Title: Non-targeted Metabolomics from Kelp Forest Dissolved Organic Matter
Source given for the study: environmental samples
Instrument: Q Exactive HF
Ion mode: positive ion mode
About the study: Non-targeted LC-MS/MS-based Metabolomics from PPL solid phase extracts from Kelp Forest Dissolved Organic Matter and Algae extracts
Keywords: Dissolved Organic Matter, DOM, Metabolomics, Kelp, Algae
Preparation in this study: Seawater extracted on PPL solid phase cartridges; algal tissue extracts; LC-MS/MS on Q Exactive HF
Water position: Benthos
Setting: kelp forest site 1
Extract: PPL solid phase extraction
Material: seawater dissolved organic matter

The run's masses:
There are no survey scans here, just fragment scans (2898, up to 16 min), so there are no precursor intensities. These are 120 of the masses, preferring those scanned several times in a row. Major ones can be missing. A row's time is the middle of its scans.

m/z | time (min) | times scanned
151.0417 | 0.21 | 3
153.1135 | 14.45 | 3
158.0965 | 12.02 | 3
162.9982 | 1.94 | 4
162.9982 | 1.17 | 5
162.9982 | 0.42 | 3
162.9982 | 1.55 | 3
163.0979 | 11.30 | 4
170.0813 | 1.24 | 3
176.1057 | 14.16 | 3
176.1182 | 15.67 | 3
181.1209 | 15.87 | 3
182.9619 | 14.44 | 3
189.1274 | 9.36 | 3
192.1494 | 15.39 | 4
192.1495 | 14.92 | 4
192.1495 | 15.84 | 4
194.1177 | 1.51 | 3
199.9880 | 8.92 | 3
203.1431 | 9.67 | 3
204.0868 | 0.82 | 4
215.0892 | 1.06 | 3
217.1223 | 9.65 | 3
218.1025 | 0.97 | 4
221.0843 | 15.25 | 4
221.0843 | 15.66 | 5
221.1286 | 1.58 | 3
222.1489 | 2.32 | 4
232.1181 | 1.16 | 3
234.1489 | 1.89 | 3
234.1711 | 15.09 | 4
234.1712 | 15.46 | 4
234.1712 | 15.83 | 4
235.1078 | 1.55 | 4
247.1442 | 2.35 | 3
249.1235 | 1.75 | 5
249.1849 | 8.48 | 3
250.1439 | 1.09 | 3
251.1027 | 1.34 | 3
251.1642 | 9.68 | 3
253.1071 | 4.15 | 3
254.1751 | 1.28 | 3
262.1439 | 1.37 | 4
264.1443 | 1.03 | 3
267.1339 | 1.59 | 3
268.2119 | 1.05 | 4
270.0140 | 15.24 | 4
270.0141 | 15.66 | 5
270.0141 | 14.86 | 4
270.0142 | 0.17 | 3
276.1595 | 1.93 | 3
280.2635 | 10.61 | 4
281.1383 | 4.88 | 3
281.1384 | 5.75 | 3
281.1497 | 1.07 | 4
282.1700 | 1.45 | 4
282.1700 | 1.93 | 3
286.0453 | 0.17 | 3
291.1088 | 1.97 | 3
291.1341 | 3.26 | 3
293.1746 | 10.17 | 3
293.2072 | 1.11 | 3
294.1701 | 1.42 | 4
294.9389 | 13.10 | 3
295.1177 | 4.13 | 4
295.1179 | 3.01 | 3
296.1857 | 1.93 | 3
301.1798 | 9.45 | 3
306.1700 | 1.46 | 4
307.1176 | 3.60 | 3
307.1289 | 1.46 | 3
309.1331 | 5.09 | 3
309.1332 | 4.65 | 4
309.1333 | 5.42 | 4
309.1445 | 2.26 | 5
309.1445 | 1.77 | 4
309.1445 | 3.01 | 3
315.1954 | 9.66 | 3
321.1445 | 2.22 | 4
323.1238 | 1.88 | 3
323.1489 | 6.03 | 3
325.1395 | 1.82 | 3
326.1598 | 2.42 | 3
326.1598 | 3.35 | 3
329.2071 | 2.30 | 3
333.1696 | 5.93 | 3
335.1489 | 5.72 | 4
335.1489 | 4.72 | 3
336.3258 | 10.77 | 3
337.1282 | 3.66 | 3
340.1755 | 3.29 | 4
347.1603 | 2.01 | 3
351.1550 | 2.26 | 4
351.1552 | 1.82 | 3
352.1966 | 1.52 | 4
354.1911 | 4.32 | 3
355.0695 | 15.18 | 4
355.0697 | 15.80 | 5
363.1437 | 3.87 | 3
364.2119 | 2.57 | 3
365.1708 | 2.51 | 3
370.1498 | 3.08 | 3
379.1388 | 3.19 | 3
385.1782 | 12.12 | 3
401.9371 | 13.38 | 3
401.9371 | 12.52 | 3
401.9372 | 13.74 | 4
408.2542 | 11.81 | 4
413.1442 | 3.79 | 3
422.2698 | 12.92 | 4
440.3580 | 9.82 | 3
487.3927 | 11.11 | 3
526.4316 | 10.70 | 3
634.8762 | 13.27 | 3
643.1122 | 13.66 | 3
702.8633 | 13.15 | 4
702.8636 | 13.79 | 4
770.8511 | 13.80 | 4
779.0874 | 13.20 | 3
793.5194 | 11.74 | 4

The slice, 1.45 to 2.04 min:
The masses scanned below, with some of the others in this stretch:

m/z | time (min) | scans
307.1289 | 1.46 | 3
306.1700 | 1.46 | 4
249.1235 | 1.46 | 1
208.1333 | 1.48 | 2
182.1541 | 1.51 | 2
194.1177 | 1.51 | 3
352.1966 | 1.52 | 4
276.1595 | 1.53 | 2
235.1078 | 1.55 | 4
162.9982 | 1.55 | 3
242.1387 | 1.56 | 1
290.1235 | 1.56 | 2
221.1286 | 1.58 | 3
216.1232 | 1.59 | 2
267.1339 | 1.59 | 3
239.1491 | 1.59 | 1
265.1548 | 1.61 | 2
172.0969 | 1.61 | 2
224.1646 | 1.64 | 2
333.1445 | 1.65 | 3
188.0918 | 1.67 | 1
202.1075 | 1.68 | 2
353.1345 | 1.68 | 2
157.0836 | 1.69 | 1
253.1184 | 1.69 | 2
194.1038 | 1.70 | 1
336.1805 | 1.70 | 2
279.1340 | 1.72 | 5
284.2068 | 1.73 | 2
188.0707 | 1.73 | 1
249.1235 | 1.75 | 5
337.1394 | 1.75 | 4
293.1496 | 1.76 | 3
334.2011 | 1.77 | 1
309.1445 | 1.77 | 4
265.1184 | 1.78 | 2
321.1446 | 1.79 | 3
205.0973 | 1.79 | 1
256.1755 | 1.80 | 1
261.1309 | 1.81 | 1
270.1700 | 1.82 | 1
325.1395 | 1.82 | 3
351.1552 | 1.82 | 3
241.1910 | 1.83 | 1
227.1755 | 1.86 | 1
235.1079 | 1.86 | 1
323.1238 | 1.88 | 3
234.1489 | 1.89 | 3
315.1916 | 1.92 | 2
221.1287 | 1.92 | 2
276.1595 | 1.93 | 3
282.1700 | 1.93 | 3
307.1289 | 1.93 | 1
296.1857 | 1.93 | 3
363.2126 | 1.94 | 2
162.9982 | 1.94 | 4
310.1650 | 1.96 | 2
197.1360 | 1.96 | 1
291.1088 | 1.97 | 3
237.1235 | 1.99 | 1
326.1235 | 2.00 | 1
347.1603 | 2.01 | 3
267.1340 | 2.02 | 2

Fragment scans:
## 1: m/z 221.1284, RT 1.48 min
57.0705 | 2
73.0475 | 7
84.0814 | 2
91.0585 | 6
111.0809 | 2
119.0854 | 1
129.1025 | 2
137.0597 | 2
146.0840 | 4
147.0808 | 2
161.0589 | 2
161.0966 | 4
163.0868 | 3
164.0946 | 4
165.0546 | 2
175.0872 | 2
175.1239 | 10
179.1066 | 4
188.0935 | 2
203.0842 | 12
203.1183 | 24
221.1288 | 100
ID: Best ion formula, uncertain: C12H17N2O2+.
Annotated peaks:
m/z 221.1288 precursor
m/z 203.1183 C12H15N2O+ (H2O lost)
m/z 179.1066 C11H15O2+ (CH2N2 lost)
m/z 175.1239 C11H15N2+ (CH2O2 lost)
m/z 175.0872 C10H11N2O+ (C2H6O lost)
m/z 164.0946 C9H12N2O+•
m/z 163.0868 C9H11N2O+ (C3H6O lost)
m/z 161.0966 C11H13O+ (CH4N2O lost)
m/z 147.0808 C10H11O+ (C2H6N2O lost)
m/z 146.0840 C9H10N2+•
m/z 137.0597 C8H9O2+ (C4H8N2 lost)
m/z 129.1025 C6H13N2O+ (C6H4O lost)
m/z 119.0854 C9H11+
m/z 111.0809 C7H11O+
m/z 84.0814 C5H10N+
m/z 57.0705 C4H9+

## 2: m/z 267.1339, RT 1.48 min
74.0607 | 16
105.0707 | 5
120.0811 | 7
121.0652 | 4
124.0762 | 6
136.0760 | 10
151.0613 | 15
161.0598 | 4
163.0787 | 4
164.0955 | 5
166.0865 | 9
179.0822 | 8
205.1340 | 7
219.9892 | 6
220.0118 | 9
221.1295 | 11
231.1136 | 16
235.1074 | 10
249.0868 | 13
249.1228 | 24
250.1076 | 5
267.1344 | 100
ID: Likely formula C13H18N2O4 ([M+H]+, ion C13H19N2O4+).
Structure candidates for C13H18N2O4 [M+H]+, most likely first:
H-Thr-Phe-OH, CC(O)C(N)C(=O)NC(Cc1ccccc1)C(=O)O 0.31
COc1cc(OC)nc(C2CCCCC2C(=O)O)n1 0.09
jenamidine B, CC(=CC(C)O)C1=CC(=O)N2CCCC(=O)C2(O)N1 0.03
none of these 0.57
Annotated peaks:
m/z 267.1344 precursor
m/z 250.1076 C13H16NO4+ (NH3 lost)
m/z 235.1074 C12H15N2O3+ (CH4O lost)
m/z 231.1136 C13H15N2O2+ (2 H2O lost)
m/z 221.1295 C12H17N2O2+ (CH2O2 lost)
m/z 205.1340 C12H17N2O+ (CH2O3 lost)
m/z 179.0822 C9H11N2O2+ (C4H8O2 lost)
m/z 166.0865 C9H12NO2+
m/z 164.0955 C9H12N2O+•
m/z 161.0598 C10H9O2+
m/z 136.0760 C8H10NO+
m/z 124.0762 C7H10NO+
m/z 121.0652 C8H9O+
m/z 120.0811 C8H10N+
m/z 105.0707 C8H9+
m/z 74.0607 C3H8NO+

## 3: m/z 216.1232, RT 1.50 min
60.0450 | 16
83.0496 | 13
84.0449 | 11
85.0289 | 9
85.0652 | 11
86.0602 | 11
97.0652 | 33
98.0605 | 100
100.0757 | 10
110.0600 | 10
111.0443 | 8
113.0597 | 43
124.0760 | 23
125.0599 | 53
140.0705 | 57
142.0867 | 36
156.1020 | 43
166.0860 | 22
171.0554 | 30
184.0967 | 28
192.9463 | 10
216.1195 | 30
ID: Composition C10H18NO4+; not identified further.
Annotated peaks:
m/z 184.0967 C9H14NO3+ (CH4O lost)
m/z 166.0860 C9H12NO2+
m/z 156.1020 C8H14NO2+ (C2H4O2 lost)
m/z 142.0867 C7H12NO2+ (C3H6O2 lost)
m/z 140.0705 C7H10NO2+ (C3H8O2 lost)
m/z 125.0599 C7H9O2+ (C3H9NO2 lost)
m/z 124.0760 C7H10NO+ (C3H8O3 lost)
m/z 113.0597 C6H9O2+
m/z 111.0443 C6H7O2+
m/z 110.0600 C6H8NO+
m/z 100.0757 C5H10NO+
m/z 98.0605 C5H8NO+
m/z 97.0652 C6H9O+
m/z 86.0602 C4H8NO+
m/z 85.0652 C5H9O+
m/z 85.0289 C4H5O2+
m/z 84.0449 C4H6NO+
m/z 83.0496 C5H7O+
m/z 60.0450 C2H6NO+

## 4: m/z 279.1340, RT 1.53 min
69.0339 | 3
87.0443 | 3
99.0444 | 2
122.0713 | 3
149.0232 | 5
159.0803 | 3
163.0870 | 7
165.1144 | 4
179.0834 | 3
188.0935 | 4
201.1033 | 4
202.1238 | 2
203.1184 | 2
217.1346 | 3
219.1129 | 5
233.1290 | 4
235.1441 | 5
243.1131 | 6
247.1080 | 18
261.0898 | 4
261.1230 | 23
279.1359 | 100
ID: Likely formula C14H18N2O4 ([M+H]+, ion C14H19N2O4+).
Annotated peaks:
m/z 279.1359 precursor
m/z 247.1080 C13H15N2O3+ (CH4O lost)
m/z 243.1131 C14H15N2O2+ (2 H2O lost)
m/z 235.1441 C13H19N2O2+ (CO2 lost)
m/z 233.1290 C13H17N2O2+ (CH2O2 lost)
m/z 219.1129 C12H15N2O2+ (C2H4O2 lost)
m/z 217.1346 C13H17N2O+ (CH2O3 lost)
m/z 203.1184 C12H15N2O+ (C2H4O3 lost)
m/z 202.1238 C13H16NO+ (CH3NO3 lost)
m/z 201.1033 C12H13N2O+ (C2H6O3 lost)
m/z 165.1144 C10H15NO+•
m/z 163.0870 C9H11N2O+
m/z 159.0803 C11H11O+
m/z 149.0232 C8H5O3+
m/z 99.0444 C5H7O2+
m/z 87.0443 C4H7O2+
m/z 69.0339 C4H5O+

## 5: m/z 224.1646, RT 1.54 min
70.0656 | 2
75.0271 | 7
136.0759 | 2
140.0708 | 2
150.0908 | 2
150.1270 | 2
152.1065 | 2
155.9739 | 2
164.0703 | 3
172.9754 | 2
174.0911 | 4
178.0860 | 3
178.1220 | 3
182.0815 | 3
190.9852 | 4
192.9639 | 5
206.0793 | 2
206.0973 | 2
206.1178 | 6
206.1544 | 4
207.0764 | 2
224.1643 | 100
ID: Best ion formula, uncertain: C13H22NO2+.

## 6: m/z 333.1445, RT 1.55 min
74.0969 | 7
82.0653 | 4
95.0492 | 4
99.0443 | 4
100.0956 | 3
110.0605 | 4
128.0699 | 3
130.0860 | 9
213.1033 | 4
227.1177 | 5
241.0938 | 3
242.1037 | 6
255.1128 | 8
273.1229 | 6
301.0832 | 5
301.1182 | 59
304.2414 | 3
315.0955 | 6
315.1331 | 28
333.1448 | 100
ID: Likely formula C17H20N2O5 ([M+H]+, ion C17H21N2O5+).
Annotated peaks:
m/z 333.1448 precursor
m/z 301.1182 C16H17N2O4+ (CH4O lost)
m/z 255.1128 C15H15N2O2+ (C2H6O3 lost)
m/z 242.1037 C11H16NO5+ (C6H5N lost)
m/z 227.1177 C14H15N2O+
m/z 213.1033 C13H13N2O+
m/z 130.0860 C6H12NO2+
m/z 110.0605 C6H8NO+
m/z 99.0443 C5H7O2+
m/z 95.0492 C6H7O+
m/z 82.0653 C5H8N+
m/z 74.0969 C4H12N+

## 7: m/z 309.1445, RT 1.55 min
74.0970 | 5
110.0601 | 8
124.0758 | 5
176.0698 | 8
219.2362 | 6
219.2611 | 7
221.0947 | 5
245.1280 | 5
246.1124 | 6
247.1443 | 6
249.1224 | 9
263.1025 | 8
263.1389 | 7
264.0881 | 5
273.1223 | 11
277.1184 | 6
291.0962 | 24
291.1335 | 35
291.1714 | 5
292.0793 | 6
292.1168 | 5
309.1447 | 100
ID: Likely formula C15H20N2O5 ([M+H]+, ion C15H21N2O5+).

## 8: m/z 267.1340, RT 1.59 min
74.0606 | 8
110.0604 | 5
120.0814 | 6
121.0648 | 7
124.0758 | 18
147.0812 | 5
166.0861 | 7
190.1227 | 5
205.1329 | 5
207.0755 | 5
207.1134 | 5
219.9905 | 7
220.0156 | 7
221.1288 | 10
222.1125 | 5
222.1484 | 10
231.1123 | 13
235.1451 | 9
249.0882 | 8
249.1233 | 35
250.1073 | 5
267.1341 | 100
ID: Likely formula C13H18N2O4 ([M+H]+, ion C13H19N2O4+).
Structure candidates for C13H18N2O4 [M+H]+, most likely first:
jenamidine B, CC(=CC(C)O)C1=CC(=O)N2CCCC(=O)C2(O)N1 0.14
none of these 0.86
Annotated peaks:
m/z 267.1341 precursor
m/z 250.1073 C13H16NO4+ (NH3 lost)
m/z 249.1233 C13H17N2O3+ (H2O lost)
m/z 222.1125 C12H16NO3+ (CH3NO lost)
m/z 221.1288 C12H17N2O2+ (CH2O2 lost)
m/z 207.1134 C11H15N2O2+ (C2H4O2 lost)
m/z 190.1227 C12H16NO+ (CH3NO3 lost)
m/z 166.0861 C9H12NO2+
m/z 147.0812 C10H11O+
m/z 124.0758 C7H10NO+
m/z 121.0648 C8H9O+
m/z 120.0814 C8H10N+
m/z 110.0604 C6H8NO+
m/z 74.0606 C3H8NO+

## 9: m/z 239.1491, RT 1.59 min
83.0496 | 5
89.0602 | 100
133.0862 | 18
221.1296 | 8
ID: Likely formula C10H22O6 ([M+H]+, ion C10H23O6+).
Structure candidates for C10H22O6 [M+H]+, most likely first:
pentaethylene glycol, OCCOCCOCCOCCOCCO 0.41
none of these 0.59
Annotated peaks:
m/z 133.0862 C6H13O3+
m/z 89.0602 C4H9O2+
m/z 83.0496 C5H7O+

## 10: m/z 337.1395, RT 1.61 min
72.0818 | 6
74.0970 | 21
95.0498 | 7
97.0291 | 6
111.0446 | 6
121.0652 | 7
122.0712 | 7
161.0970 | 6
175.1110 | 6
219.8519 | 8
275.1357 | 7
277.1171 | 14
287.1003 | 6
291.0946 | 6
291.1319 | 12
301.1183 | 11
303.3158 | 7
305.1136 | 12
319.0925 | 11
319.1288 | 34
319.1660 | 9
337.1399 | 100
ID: Best ion formula, uncertain: C16H21N2O6+.
Annotated peaks:
m/z 337.1399 precursor
m/z 319.1288 C16H19N2O5+ (H2O lost)
m/z 305.1136 C15H17N2O5+ (CH4O lost)
m/z 301.1183 C16H17N2O4+ (2 H2O lost)
m/z 161.0970 C11H13O+
m/z 121.0652 C8H9O+
m/z 111.0446 C6H7O2+
m/z 97.0291 C5H5O2+
m/z 95.0498 C6H7O+
m/z 74.0970 C4H12N+
m/z 72.0818 C4H10N+

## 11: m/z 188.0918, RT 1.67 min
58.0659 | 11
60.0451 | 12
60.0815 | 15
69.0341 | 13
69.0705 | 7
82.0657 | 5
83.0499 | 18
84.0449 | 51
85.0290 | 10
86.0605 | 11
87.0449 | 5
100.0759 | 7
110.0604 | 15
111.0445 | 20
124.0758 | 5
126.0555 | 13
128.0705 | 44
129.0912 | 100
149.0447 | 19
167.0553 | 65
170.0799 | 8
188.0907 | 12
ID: Composition C8H14NO4+; not identified further.
Annotated peaks:
m/z 188.0907 precursor
m/z 129.0912 C7H13O2+ (CHNO2 lost)
m/z 128.0705 C6H10NO2+ (C2H4O2 lost)
m/z 126.0555 C6H8NO2+ (C2H6O2 lost)
m/z 124.0758 C7H10NO+ (CH2O2 + H2O lost)
m/z 111.0445 C6H7O2+ (C2H7NO2 lost)
m/z 110.0604 C6H8NO+ (C2H6O3 lost)
m/z 100.0759 C5H10NO+ (C3H4O3 lost)
m/z 87.0449 C4H7O2+
m/z 86.0605 C4H8NO+
m/z 85.0290 C4H5O2+
m/z 84.0449 C4H6NO+
m/z 83.0499 C5H7O+
m/z 82.0657 C5H8N+
m/z 69.0705 C5H9+
m/z 69.0341 C4H5O+
m/z 60.0815 C3H10N+
m/z 60.0451 C2H6NO+
m/z 58.0659 C3H8N+

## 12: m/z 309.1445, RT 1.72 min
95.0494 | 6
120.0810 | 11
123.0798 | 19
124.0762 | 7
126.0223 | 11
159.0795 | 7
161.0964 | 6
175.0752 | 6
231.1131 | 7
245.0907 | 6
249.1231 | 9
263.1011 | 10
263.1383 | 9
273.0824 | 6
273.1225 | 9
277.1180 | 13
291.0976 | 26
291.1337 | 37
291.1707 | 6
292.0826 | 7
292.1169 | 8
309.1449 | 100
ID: Composition C15H21N2O5+; not identified further.
Annotated peaks:
m/z 309.1449 precursor
m/z 291.1337 C15H19N2O4+ (H2O lost)
m/z 249.1231 C13H17N2O3+ (C2H4O2 lost)
m/z 231.1131 C13H15N2O2+ (C2H6O3 lost)
m/z 175.0752 C11H11O2+
m/z 161.0964 C11H13O+
m/z 124.0762 C7H10NO+
m/z 123.0798 C8H11O+
m/z 120.0810 C8H10N+
m/z 95.0494 C6H7O+

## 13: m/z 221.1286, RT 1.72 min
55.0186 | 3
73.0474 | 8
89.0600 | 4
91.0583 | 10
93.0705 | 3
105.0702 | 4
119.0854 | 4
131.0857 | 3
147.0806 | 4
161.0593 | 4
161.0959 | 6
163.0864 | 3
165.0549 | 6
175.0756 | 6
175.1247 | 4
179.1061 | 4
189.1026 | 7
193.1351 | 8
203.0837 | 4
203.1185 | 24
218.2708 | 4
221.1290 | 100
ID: Composition C12H17N2O2+; not identified further.
Annotated peaks:
m/z 221.1290 precursor
m/z 203.1185 C12H15N2O+ (H2O lost)
m/z 189.1026 C11H13N2O+ (CH4O lost)
m/z 175.0756 C11H11O2+ (CH6N2 lost)
m/z 163.0864 C9H11N2O+ (C3H6O lost)
m/z 161.0959 C11H13O+ (CH4N2O lost)
m/z 161.0593 C10H9O2+ (C2H8N2 lost)
m/z 147.0806 C10H11O+ (C2H6N2O lost)
m/z 131.0857 C10H11+ (C2H6N2O2 lost)
m/z 119.0854 C9H11+
m/z 105.0702 C8H9+
m/z 93.0705 C7H9+
m/z 55.0186 C3H3O+

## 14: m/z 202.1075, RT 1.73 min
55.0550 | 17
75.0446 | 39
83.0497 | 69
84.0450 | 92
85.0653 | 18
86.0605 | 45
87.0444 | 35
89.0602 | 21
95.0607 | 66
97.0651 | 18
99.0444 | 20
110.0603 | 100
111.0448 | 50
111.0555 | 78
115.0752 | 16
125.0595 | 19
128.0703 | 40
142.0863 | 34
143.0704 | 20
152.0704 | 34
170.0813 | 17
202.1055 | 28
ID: Composition C9H16NO4+; not identified further.
Annotated peaks:
m/z 202.1055 precursor
m/z 170.0813 C8H12NO3+ (CH4O lost)
m/z 152.0704 C8H10NO2+
m/z 143.0704 C7H11O3+ (C2H5NO lost)
m/z 142.0863 C7H12NO2+ (C2H4O2 lost)
m/z 128.0703 C6H10NO2+ (C3H6O2 lost)
m/z 125.0595 C7H9O2+ (C2H7NO2 lost)
m/z 115.0752 C6H11O2+ (C3H5NO2 lost)
m/z 111.0448 C6H7O2+ (C3H9NO2 lost)
m/z 110.0603 C6H8NO+ (C3H8O3 lost)
m/z 99.0444 C5H7O2+
m/z 89.0602 C4H9O2+
m/z 87.0444 C4H7O2+
m/z 86.0605 C4H8NO+
m/z 85.0653 C5H9O+
m/z 84.0450 C4H6NO+
m/z 83.0497 C5H7O+
m/z 75.0446 C3H7O2+
m/z 55.0550 C4H7+

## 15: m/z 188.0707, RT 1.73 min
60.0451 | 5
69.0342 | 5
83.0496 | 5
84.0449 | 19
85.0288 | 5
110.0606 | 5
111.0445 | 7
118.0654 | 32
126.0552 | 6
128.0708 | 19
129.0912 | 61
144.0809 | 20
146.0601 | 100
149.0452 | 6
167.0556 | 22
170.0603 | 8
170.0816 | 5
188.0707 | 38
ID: Composition C11H10NO2+; not identified further.
Annotated peaks:
m/z 188.0707 precursor
m/z 170.0603 C11H8NO+ (H2O lost)
m/z 146.0601 C9H8NO+ (C2H2O lost)
m/z 144.0809 C10H10N+ (CO2 lost)
m/z 118.0654 C8H8N+ (C3H2O2 lost)
m/z 111.0445 C6H7O2+ (C5H3N lost)
m/z 85.0288 C4H5O2+
m/z 84.0449 C4H6NO+
m/z 83.0496 C5H7O+
m/z 69.0342 C4H5O+

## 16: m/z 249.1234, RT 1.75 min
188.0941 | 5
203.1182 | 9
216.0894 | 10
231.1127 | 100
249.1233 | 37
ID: Composition C13H17N2O3+; not identified further.
Annotated peaks:
m/z 249.1233 precursor
m/z 231.1127 C13H15N2O2+ (H2O lost)
m/z 216.0894 C12H12N2O2+•
m/z 203.1182 C12H15N2O+ (CH2O2 lost)

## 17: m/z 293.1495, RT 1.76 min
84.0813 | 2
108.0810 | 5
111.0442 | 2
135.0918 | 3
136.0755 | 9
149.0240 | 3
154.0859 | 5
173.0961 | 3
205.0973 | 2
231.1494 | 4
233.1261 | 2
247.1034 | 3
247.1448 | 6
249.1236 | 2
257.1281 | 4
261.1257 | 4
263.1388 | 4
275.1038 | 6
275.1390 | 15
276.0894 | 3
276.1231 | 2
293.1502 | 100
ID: Composition C15H21N2O4+; not identified further.
Annotated peaks:
m/z 293.1502 precursor
m/z 276.1231 C15H18NO4+ (NH3 lost)
m/z 275.1390 C15H19N2O3+ (H2O lost)
m/z 263.1388 C14H19N2O3+ (CH2O lost)
m/z 249.1236 C13H17N2O3+ (C2H4O lost)
m/z 247.1448 C14H19N2O2+ (CH2O2 lost)
m/z 231.1494 C14H19N2O+ (CH2O3 lost)
m/z 205.0973 C11H13N2O2+ (C4H8O2 lost)
m/z 173.0961 C12H13O+
m/z 154.0859 C8H12NO2+
m/z 149.0240 C8H5O3+
m/z 136.0755 C8H10NO+
m/z 135.0918 C8H11N2+
m/z 111.0442 C6H7O2+
m/z 108.0810 C7H10N+
m/z 84.0813 C5H10N+

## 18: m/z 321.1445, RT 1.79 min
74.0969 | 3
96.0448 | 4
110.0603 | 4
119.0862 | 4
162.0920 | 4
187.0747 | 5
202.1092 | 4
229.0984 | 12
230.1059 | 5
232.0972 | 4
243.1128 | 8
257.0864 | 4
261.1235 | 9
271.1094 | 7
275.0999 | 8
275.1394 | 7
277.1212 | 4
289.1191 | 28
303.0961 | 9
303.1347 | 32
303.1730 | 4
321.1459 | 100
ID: Composition C16H21N2O5+; not identified further.
Annotated peaks:
m/z 321.1459 precursor
m/z 303.1347 C16H19N2O4+ (H2O lost)
m/z 289.1191 C15H17N2O4+ (CH4O lost)
m/z 275.1394 C15H19N2O3+ (CH2O2 lost)
m/z 271.1094 C15H15N2O3+
m/z 261.1235 C14H17N2O3+ (C2H4O2 lost)
m/z 243.1128 C14H15N2O2+ (C2H6O3 lost)
m/z 232.0972 C13H14NO3+ (C3H7NO2 lost)
m/z 230.1059 C13H14N2O2+•
m/z 229.0984 C13H13N2O2+ (C3H8O3 lost)
m/z 162.0920 C10H12NO+
m/z 119.0862 C9H11+
m/z 110.0603 C6H8NO+
m/z 96.0448 C5H6NO+
m/z 74.0969 C4H12N+

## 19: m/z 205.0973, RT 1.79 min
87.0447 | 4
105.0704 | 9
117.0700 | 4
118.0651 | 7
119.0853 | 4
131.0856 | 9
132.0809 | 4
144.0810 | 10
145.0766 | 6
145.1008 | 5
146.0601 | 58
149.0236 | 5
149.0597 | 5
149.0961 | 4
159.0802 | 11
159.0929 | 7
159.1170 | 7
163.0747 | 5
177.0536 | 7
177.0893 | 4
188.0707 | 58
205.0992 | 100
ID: Tentative: Tryptophan (C11H12N2O2, [M+H]+), NC(Cc1c[nH]c2ccccc12)C(=O)O, or a close isomer. Ambiguous: O=C(O)CNCc1c[nH]c2ccccc12 fits too. Belongs to Indoles and derivatives.
Annotated peaks:
m/z 205.0992 precursor
m/z 188.0707 C11H10NO2+ (NH3 lost)
m/z 159.0929 C10H11N2+ (CH2O2 lost)
m/z 146.0601 C9H8NO+ (C2H5NO lost)
m/z 144.0810 C10H10N+ (CH3NO2 lost)
m/z 132.0809 C9H10N+ (C2H3NO2 lost)
m/z 118.0651 C8H8N+ (C3H5NO2 lost)
m/z 117.0700 C9H9+ (C2H4N2O2 lost)

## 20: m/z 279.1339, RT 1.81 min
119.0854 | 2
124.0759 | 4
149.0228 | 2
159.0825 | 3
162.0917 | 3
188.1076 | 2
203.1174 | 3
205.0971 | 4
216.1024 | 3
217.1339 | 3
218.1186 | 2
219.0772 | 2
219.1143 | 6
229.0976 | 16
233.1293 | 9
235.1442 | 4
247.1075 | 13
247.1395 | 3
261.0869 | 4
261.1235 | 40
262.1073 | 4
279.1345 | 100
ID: Composition C14H19N2O4+; not identified further.
Annotated peaks:
m/z 279.1345 precursor
m/z 262.1073 C14H16NO4+ (NH3 lost)
m/z 261.1235 C14H17N2O3+ (H2O lost)
m/z 247.1075 C13H15N2O3+ (CH4O lost)
m/z 235.1442 C13H19N2O2+ (CO2 lost)
m/z 233.1293 C13H17N2O2+ (CH2O2 lost)
m/z 229.0976 C13H13N2O2+
m/z 219.1143 C12H15N2O2+ (C2H4O2 lost)
m/z 219.0772 C11H11N2O3+ (C3H8O lost)
m/z 218.1186 C13H16NO2+ (CH3NO2 lost)
m/z 217.1339 C13H17N2O+ (CH2O3 lost)
m/z 216.1024 C13H14NO2+ (CH5NO2 lost)
m/z 205.0971 C11H13N2O2+ (C3H6O2 lost)
m/z 188.1076 C12H14NO+ (C2H5NO3 lost)
m/z 162.0917 C10H12NO+
m/z 149.0228 C8H5O3+
m/z 124.0759 C7H10NO+
m/z 119.0854 C9H11+

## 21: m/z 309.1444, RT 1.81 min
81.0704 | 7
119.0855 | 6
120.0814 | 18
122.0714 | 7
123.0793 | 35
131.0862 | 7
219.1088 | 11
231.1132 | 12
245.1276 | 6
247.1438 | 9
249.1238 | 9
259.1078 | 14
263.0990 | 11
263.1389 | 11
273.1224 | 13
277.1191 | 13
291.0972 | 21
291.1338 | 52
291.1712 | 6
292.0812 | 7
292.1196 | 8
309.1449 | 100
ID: Composition C15H21N2O5+; not identified further.
Annotated peaks:
m/z 309.1449 precursor
m/z 292.1196 C15H18NO5+ (NH3 lost)
m/z 291.1338 C15H19N2O4+ (H2O lost)
m/z 277.1191 C14H17N2O4+ (CH4O lost)
m/z 263.1389 C14H19N2O3+ (CH2O2 lost)
m/z 259.1078 C14H15N2O3+
m/z 249.1238 C13H17N2O3+ (C2H4O2 lost)
m/z 247.1438 C14H19N2O2+ (CH2O3 lost)
m/z 231.1132 C13H15N2O2+ (C2H6O3 lost)
m/z 131.0862 C10H11+
m/z 120.0814 C8H10N+
m/z 119.0855 C9H11+
m/z 81.0704 C6H9+

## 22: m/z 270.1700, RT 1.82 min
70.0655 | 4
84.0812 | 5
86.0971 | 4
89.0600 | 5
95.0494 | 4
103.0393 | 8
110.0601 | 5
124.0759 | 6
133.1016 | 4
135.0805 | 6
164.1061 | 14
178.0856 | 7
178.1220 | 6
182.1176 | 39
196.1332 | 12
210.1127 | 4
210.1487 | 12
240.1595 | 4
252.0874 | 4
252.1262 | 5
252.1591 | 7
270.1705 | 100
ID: Likely formula C14H23NO4 ([M+H]+, ion C14H24NO4+).
Annotated peaks:
m/z 270.1705 precursor
m/z 252.1591 C14H22NO3+ (H2O lost)
m/z 240.1595 C13H22NO3+ (CH2O lost)
m/z 210.1487 C12H20NO2+ (C2H4O2 lost)
m/z 210.1127 C11H16NO3+ (C3H8O lost)
m/z 196.1332 C11H18NO2+ (C3H6O2 lost)
m/z 182.1176 C10H16NO2+ (C4H8O2 lost)
m/z 135.0805 C9H11O+
m/z 133.1016 C10H13+
m/z 124.0759 C7H10NO+
m/z 110.0601 C6H8NO+
m/z 103.0393 C4H7O3+
m/z 95.0494 C6H7O+
m/z 86.0971 C5H12N+
m/z 84.0812 C5H10N+
m/z 70.0655 C4H8N+

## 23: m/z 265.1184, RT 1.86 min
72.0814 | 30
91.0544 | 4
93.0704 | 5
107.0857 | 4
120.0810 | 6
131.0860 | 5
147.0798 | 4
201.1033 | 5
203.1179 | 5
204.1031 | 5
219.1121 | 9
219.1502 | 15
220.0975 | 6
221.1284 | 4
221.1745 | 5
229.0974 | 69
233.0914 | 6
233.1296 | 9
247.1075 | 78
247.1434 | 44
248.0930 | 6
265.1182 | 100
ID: Composition C13H17N2O4+; not identified further.
Annotated peaks:
m/z 265.1182 precursor
m/z 248.0930 C13H14NO4+ (NH3 lost)
m/z 247.1075 C13H15N2O3+ (H2O lost)
m/z 229.0974 C13H13N2O2+ (2 H2O lost)
m/z 221.1284 C12H17N2O2+ (CO2 lost)
m/z 220.0975 C12H14NO3+ (CH3NO lost)
m/z 204.1031 C12H14NO2+ (CH3NO2 lost)
m/z 203.1179 C12H15N2O+ (CH2O3 lost)
m/z 201.1033 C12H13N2O+ (CH2O2 + H2O lost)
m/z 131.0860 C10H11+
m/z 120.0810 C8H10N+
m/z 107.0857 C8H11+
m/z 93.0704 C7H9+
m/z 91.0544 C7H7+
m/z 72.0814 C4H10N+

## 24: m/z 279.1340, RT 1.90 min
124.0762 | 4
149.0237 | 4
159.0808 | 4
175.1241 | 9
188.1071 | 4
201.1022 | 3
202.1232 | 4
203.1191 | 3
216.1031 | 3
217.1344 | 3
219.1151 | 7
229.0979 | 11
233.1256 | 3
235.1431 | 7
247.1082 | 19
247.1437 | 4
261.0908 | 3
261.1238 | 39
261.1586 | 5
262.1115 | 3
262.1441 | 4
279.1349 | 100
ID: Composition C14H19N2O4+; not identified further.
Annotated peaks:
m/z 279.1349 precursor
m/z 261.1238 C14H17N2O3+ (H2O lost)
m/z 247.1082 C13H15N2O3+ (CH4O lost)
m/z 229.0979 C13H13N2O2+
m/z 217.1344 C13H17N2O+ (CH2O3 lost)
m/z 216.1031 C13H14NO2+ (CH5NO2 lost)
m/z 203.1191 C12H15N2O+ (C2H4O3 lost)
m/z 202.1232 C13H16NO+ (CH3NO3 lost)
m/z 201.1022 C12H13N2O+ (C2H6O3 lost)
m/z 188.1071 C12H14NO+ (C2H5NO3 lost)
m/z 175.1241 C11H15N2+
m/z 159.0808 C11H11O+
m/z 149.0237 C8H5O3+
m/z 124.0762 C7H10NO+

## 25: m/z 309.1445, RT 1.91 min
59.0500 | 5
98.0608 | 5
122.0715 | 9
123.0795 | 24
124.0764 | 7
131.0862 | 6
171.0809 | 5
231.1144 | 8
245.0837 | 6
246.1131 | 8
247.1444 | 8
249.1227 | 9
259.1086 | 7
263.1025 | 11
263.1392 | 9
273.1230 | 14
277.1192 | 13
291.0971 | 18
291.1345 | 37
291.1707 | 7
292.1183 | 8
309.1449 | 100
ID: Composition C15H21N2O5+; not identified further.
Annotated peaks:
m/z 309.1449 precursor
m/z 292.1183 C15H18NO5+ (NH3 lost)
m/z 291.1345 C15H19N2O4+ (H2O lost)
m/z 277.1192 C14H17N2O4+ (CH4O lost)
m/z 263.1392 C14H19N2O3+ (CH2O2 lost)
m/z 263.1025 C13H15N2O4+ (C2H6O lost)
m/z 259.1086 C14H15N2O3+
m/z 247.1444 C14H19N2O2+ (CH2O3 lost)
m/z 246.1131 C14H16NO3+ (CH5NO2 lost)
m/z 171.0809 C12H11O+
m/z 131.0862 C10H11+
m/z 124.0764 C7H10NO+
m/z 98.0608 C5H8NO+
m/z 59.0500 C3H7O+

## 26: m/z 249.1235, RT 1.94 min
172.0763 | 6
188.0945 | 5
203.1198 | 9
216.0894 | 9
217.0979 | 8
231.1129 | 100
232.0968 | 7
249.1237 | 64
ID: Composition C13H17N2O3+; not identified further.
Annotated peaks:
m/z 249.1237 precursor
m/z 232.0968 C13H14NO3+ (NH3 lost)
m/z 231.1129 C13H15N2O2+ (H2O lost)
m/z 217.0979 C12H13N2O2+ (CH4O lost)
m/z 172.0763 C11H10NO+ (C2H7NO2 lost)

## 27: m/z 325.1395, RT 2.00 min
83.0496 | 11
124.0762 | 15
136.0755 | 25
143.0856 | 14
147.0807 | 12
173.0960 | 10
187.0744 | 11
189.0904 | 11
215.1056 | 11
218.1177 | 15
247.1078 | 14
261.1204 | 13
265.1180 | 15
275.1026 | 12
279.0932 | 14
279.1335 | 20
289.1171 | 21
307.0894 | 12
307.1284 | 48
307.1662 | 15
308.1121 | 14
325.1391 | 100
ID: Composition C15H21N2O6+; not identified further.
Annotated peaks:
m/z 325.1391 precursor
m/z 275.1026 C14H15N2O4+
m/z 247.1078 C13H15N2O3+ (C2H6O3 lost)
m/z 218.1177 C13H16NO2+
m/z 173.0960 C12H13O+
m/z 147.0807 C10H11O+
m/z 143.0856 C11H11+
m/z 136.0755 C8H10NO+
m/z 124.0762 C7H10NO+
m/z 83.0496 C5H7O+

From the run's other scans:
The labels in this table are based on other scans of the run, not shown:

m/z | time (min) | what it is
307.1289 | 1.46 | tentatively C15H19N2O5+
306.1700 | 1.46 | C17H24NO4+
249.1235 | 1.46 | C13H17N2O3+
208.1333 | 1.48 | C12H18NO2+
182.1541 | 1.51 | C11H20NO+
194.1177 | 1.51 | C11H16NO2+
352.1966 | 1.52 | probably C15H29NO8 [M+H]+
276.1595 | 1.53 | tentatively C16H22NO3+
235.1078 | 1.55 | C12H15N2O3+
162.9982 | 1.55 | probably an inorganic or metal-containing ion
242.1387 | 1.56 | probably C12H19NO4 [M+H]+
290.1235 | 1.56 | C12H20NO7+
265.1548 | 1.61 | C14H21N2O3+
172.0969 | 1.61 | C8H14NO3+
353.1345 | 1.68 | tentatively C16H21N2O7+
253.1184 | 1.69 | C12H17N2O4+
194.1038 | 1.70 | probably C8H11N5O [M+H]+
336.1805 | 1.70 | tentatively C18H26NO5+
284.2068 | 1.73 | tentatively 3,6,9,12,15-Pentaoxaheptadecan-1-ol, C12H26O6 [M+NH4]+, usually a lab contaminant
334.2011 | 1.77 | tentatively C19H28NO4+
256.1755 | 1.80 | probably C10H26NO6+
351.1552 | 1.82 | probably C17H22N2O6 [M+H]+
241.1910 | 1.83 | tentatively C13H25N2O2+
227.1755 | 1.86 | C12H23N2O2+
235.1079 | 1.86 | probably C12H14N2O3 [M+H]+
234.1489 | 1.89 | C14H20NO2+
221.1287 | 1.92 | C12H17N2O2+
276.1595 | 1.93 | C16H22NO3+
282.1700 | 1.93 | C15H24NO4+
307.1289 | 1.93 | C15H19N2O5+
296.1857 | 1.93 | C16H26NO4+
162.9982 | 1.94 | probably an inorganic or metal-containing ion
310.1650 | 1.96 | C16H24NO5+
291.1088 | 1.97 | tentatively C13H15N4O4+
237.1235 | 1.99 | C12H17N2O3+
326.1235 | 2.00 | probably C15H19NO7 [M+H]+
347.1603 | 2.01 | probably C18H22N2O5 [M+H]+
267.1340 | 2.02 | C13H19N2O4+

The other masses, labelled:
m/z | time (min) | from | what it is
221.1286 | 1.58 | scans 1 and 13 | tentatively C12H17N2O2+
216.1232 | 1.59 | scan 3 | C10H18NO4+
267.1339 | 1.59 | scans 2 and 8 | probably C13H18N2O4 [M+H]+
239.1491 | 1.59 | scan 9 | probably C10H22O6 [M+H]+
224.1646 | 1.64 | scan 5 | tentatively C13H22NO2+
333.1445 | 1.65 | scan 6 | probably C17H20N2O5 [M+H]+
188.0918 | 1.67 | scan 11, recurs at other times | C8H14NO4+ (perhaps background, or a peak's tail)
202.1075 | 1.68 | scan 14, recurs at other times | C9H16NO4+ (perhaps background, or a peak's tail)
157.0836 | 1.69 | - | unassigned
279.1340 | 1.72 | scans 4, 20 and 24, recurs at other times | probably C14H18N2O4 [M+H]+ (perhaps background, or a peak's tail)
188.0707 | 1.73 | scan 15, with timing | probably [M+H-NH3]+ of the molecule that gives 205.0973 (tentatively Tryptophan or an isomer)
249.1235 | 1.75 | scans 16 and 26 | C13H17N2O3+
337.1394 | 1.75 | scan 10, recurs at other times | tentatively C16H21N2O6+ (perhaps background, or a peak's tail)
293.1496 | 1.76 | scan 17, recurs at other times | C15H21N2O4+ (perhaps background, or a peak's tail)
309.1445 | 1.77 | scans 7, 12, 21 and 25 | probably C15H20N2O5 [M+H]+
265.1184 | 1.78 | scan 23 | C13H17N2O4+
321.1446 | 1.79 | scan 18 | C16H21N2O5+
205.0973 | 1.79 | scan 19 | tentatively Tryptophan or an isomer, C11H12N2O2 [M+H]+
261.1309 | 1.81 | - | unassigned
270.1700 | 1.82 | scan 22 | probably C14H23NO4 [M+H]+
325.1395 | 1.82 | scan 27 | C15H21N2O6+
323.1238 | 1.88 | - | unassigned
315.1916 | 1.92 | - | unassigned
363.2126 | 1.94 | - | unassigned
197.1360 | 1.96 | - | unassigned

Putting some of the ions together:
- At 1.79 min, 2 masses probably come from one molecule, tentatively Tryptophan or an isomer (C11H12N2O2): 205.0973 [M+H]+ and 188.0707 [M+H-NH3]+.